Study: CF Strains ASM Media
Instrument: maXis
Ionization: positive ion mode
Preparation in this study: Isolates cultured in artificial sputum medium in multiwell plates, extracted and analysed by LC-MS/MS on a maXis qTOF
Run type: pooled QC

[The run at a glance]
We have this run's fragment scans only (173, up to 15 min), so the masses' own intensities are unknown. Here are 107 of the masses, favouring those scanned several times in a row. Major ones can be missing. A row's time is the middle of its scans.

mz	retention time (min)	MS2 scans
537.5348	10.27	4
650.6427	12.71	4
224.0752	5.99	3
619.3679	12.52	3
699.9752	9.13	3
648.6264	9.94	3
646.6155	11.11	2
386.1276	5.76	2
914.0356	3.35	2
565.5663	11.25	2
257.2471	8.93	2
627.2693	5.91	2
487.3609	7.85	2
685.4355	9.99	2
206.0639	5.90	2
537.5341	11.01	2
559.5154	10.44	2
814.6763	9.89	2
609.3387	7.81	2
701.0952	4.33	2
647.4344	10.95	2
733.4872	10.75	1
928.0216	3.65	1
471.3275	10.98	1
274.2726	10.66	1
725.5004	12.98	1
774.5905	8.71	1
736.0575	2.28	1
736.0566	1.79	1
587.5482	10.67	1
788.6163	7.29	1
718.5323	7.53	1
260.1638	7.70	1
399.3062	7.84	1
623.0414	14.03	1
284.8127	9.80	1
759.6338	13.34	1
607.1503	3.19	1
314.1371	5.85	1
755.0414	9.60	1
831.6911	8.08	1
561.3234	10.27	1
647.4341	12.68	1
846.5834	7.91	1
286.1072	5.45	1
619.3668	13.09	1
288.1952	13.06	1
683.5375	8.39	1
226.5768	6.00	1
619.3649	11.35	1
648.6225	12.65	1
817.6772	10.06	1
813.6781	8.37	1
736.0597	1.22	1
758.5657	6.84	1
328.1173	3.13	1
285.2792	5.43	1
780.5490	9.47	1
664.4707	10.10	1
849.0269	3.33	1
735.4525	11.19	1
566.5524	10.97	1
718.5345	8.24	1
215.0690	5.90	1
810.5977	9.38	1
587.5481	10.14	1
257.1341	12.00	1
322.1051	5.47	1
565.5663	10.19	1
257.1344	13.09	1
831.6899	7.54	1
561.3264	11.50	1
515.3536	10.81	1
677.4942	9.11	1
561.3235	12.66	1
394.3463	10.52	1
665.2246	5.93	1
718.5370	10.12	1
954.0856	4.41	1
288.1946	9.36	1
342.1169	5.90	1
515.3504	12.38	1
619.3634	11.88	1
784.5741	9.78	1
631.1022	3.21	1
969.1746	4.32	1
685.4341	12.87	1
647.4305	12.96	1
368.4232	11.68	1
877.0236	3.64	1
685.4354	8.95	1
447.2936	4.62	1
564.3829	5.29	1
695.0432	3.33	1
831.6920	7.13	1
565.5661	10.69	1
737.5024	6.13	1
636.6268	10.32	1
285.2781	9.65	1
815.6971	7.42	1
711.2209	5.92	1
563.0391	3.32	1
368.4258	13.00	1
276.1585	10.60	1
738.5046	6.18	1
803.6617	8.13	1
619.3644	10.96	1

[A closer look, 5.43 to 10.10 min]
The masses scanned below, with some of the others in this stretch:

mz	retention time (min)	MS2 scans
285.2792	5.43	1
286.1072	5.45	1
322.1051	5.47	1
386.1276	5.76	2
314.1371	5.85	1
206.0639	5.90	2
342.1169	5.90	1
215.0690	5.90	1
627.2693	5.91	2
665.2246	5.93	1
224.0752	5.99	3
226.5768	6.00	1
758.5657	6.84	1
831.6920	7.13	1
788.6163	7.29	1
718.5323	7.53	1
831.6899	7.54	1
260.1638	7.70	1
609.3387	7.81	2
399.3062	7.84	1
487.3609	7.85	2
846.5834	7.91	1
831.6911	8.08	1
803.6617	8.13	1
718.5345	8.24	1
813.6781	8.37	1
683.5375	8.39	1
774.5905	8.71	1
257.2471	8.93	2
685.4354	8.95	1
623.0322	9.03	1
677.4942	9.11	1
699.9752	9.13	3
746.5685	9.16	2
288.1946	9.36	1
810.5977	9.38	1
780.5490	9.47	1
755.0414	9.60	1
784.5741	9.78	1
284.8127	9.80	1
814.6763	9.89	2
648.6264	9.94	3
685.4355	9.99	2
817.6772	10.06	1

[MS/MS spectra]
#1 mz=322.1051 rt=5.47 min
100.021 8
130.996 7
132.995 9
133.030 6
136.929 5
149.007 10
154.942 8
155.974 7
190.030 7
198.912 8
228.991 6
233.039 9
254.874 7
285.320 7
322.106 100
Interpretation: Ion formula C17H17NNaO4+; adduct and structure open. Another ion of the same compound would help confirm this.

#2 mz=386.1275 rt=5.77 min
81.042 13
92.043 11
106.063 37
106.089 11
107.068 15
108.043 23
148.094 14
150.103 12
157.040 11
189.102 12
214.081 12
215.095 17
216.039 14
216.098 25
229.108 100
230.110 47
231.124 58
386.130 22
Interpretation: C18H20N5O3S+; most likely C18H19N5O3S as [M+H]+. No structure assigned. Estimated probability 0.81.
Peak formulas, by exact mass: 386.130 = C18H20N5O3S+ precursor; 231.124 = C12H15N4O+ loss of C6H5NO2S; 229.108 = C12H13N4O+ loss of C6H7NO2S; 216.039 = C10H6N3O3+ loss of C8H14N2S; 215.095 = C8H15N4OS+ loss of C10H5NO2; 189.102 = C11H13N2O+ loss of C7H7N3O2S; 150.103 = C8H12N3+

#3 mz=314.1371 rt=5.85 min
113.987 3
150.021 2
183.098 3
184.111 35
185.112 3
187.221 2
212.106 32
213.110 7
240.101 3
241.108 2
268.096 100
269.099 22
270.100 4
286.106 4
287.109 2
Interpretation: C18H19NO4, seen as [M+H]+; assigned to Coumarin 314, CCOC(=O)c1cc2cc3c4c(c2oc1=O)CCCN4CCC3. Estimated probability 0.93. Likely class: Coumarins and derivatives.
Peak formulas, by exact mass: 268.096 = C16H14NO3+ loss of C2H6O; 212.106 = C14H14NO+ loss of C4H6O3; 184.111 = C13H14N+ loss of C5H6O4
Candidates for C18H19NO4 [M+H]+, with the chance of each: Coumarin 314, CCOC(=O)c1cc2cc3c4c(c2oc1=O)CCCN4CCC3 0.93; not listed 0.07

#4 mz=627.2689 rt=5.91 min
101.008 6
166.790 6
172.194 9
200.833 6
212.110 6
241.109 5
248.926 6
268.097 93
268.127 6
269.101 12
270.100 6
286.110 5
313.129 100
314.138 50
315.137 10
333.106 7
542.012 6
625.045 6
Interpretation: Comes out with scan 3, and together they fit one molecule, C18H19NO4, as [M+H]+ there and [2M+H]+ here. Likely Coumarin 314, CCOC(=O)c1cc2cc3c4c(c2oc1=O)CCCN4CCC3 (C18H19NO4, [2M+H]+). Another ion of the same compound would help confirm this. Estimated probability 0.72.
Peak formulas, by exact mass: 333.106 = C16H17N2O6+; 315.137 = C22H19O2+; 314.138 = C18H20NO4+; 313.129 = C15H21O7+; 268.097 = C16H14NO3+ (*C(=O)c1cc2cc3c4c(c2oc1=O)CCCN4CCC3); 241.109 = C12H17O5+

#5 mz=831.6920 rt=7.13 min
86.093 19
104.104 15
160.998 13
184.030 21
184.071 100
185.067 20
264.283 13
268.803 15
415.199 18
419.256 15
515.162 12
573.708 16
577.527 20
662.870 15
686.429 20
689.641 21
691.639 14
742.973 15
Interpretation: Tentative composition C47H96N2O7P+.

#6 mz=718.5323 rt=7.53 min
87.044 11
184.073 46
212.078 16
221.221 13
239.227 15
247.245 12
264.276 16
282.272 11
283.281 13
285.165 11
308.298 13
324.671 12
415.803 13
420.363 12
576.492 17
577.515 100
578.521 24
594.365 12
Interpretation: Tentative composition C39H77NO8P+. This scan alone may not settle the call.

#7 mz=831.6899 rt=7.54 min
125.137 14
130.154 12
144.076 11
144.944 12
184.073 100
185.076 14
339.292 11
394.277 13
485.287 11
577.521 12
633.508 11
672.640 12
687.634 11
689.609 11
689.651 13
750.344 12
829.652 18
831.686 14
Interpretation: Tentative composition C47H96N2O7P+.
Peak formulas, by exact mass: 831.686 = C47H96N2O7P+ precursor; 672.640 = C41H87NO3P+ loss of C6H9NO4; 577.521 = C37H69O4+; 184.073 = C5H15NO4P+

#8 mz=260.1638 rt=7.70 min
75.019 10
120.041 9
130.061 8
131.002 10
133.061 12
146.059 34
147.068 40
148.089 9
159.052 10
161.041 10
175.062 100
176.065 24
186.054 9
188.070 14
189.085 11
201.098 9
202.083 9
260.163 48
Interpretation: Tentatively 2-heptyl-3-hydroxy-4(1H)-Quinolone, CCCCCCCc1nc2ccccc2c(O)c1O or a related isomer (C16H21NO2, [M+H]+). Estimated probability 0.57. Likely class: Quinolines and derivatives.
Peak formulas, by exact mass: 260.163 = C16H22NO2+ precursor; 188.070 = C11H10NO2+ loss of C5H12; 146.059 = C9H8NO+ loss of C7H14O
Candidates for C16H21NO2 [M+H]+, with the chance of each: 2-heptyl-3-hydroxy-4(1H)-Quinolone, CCCCCCCc1nc2ccccc2c(O)c1O 0.31; not listed 0.69

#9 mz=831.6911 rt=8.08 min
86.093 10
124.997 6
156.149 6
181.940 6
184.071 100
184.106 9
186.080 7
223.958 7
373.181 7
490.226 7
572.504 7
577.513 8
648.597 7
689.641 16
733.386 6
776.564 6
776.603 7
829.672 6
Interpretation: Tentative composition C47H96N2O7P+.

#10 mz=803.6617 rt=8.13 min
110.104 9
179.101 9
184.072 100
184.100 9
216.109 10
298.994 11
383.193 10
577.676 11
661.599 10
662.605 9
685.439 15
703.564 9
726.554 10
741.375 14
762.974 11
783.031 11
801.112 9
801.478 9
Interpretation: Tentative composition C45H92N2O7P+.
Peak formulas, by exact mass: 703.564 = C40H80O7P+ loss of C5H12N2; 179.101 = C6H15N2O4+

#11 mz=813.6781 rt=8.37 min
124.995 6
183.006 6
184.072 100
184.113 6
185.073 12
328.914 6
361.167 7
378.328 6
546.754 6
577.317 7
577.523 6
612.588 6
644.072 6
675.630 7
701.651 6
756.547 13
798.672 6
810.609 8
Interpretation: Tentative composition C47H94N2O6P+. This scan alone may not settle the call.

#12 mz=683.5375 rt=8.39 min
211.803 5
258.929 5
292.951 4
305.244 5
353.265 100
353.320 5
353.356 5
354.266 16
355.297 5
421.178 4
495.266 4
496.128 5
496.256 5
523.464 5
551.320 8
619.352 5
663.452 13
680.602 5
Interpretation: Tentative composition C38H76NaO8+. This scan alone may not settle the call. Estimated probability 0.82.
Peak formulas, by exact mass: 353.265 = C19H38NaO4+; 305.244 = C18H34NaO2+

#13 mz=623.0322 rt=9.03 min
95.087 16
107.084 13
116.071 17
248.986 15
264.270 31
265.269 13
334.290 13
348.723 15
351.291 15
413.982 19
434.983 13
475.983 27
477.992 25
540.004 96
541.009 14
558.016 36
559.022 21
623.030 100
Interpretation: By mass alone: 116.071 C5H10NO2+. Formula: undetermined. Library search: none.

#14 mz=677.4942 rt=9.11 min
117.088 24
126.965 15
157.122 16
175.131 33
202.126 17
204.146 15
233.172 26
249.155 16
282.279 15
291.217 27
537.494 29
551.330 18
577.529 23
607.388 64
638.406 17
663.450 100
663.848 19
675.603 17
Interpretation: Tentative composition C36H71NO8P+. The selected precursor is its M+1 isotope peak.

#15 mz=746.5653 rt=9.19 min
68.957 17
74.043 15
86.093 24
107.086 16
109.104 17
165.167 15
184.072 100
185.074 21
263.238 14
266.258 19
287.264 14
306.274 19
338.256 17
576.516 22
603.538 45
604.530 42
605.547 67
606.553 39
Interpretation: Tentative composition C41H81NO8P+.

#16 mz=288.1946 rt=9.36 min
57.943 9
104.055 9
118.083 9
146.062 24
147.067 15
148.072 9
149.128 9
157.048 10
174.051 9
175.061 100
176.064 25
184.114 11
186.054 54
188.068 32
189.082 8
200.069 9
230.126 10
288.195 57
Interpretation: Tentative composition C18H26NO2+. Much of the strong signal is not assigned to this ion.

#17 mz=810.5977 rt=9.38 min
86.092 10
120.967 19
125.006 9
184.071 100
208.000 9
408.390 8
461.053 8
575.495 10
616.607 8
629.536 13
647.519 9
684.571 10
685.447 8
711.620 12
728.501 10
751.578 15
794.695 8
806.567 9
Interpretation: Tentative composition C46H85NO8P+.

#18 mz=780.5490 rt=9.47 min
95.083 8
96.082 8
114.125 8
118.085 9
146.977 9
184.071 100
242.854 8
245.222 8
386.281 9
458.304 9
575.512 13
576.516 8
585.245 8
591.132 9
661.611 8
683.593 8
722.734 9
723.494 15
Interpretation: Tentative composition C44H79NO8P+.

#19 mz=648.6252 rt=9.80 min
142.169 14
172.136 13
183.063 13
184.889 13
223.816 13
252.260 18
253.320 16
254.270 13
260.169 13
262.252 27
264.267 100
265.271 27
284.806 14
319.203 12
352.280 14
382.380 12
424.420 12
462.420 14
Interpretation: Ion formula C42H82NO3+; adduct and structure open. This scan alone may not settle the call. Much of the strong signal is not assigned to this ion.

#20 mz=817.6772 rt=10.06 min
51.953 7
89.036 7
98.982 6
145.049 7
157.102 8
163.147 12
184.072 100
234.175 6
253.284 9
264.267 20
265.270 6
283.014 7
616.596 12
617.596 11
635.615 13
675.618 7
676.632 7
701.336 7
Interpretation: Tentatively the lipid PC O-38:2 (C46H90NO7P, [M+NH4]+). Estimated probability 0.57.
Peak formulas, by exact mass: 676.632 = C40H87NO4P+ loss of C6H7NO3; 635.615 = C45H79O+; 264.267 = C18H34N+; 184.072 = C5H15NO4P+; 163.147 = C12H19+; 157.102 = C12H13+; 145.049 = C6H9O4+; 89.036 = C2H5N2O2+

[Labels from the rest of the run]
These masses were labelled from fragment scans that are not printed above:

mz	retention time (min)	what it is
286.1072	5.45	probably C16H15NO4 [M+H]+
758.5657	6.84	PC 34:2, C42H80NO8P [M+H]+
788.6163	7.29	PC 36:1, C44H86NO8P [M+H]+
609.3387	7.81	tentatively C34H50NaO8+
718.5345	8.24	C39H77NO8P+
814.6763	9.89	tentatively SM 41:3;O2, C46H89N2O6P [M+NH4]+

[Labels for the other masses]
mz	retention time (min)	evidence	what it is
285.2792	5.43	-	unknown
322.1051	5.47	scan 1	probably C17H17NNaO4+
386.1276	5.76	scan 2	probably C18H19N5O3S [M+H]+
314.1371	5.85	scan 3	Coumarin 314, C18H19NO4 [M+H]+, usually a lab contaminant
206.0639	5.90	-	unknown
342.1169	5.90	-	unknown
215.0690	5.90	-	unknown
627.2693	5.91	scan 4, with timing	probably [2M+H]+ of the molecule that gives 314.1371 (Coumarin 314), usually a lab contaminant
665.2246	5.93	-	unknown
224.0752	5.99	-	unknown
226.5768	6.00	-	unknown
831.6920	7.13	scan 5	tentatively C47H96N2O7P+
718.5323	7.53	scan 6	tentatively C39H77NO8P+
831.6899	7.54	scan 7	tentatively C47H96N2O7P+
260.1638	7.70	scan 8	tentatively 2-heptyl-3-hydroxy-4(1H)-Quinolone or an isomer, C16H21NO2 [M+H]+
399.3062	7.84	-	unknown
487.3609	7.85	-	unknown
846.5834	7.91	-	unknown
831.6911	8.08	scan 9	tentatively C47H96N2O7P+
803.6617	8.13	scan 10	tentatively C45H92N2O7P+
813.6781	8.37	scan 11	tentatively C47H94N2O6P+
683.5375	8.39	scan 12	tentatively C38H76NaO8+
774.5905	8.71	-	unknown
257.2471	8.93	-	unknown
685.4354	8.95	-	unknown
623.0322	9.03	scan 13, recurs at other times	unknown (perhaps background, or a peak's tail)
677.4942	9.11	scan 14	perhaps an isotope peak of C36H71NO8P+
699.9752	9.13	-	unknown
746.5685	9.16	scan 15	tentatively C41H81NO8P+
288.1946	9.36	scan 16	tentatively C18H26NO2+ (the spectrum may be mixed)
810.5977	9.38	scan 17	tentatively C46H85NO8P+
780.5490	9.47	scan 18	tentatively C44H79NO8P+
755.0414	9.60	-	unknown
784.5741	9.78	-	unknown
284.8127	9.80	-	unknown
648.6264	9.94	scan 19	probably C42H82NO3+ (the spectrum may be mixed)
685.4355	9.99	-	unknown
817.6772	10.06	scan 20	tentatively PC O-38:2, C46H90NO7P [M+NH4]+

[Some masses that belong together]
- At 5.85 min, 2 masses probably come from one molecule, Coumarin 314 (C18H19NO4), usually a lab contaminant: 314.1371 [M+H]+ and 627.2693 [2M+H]+.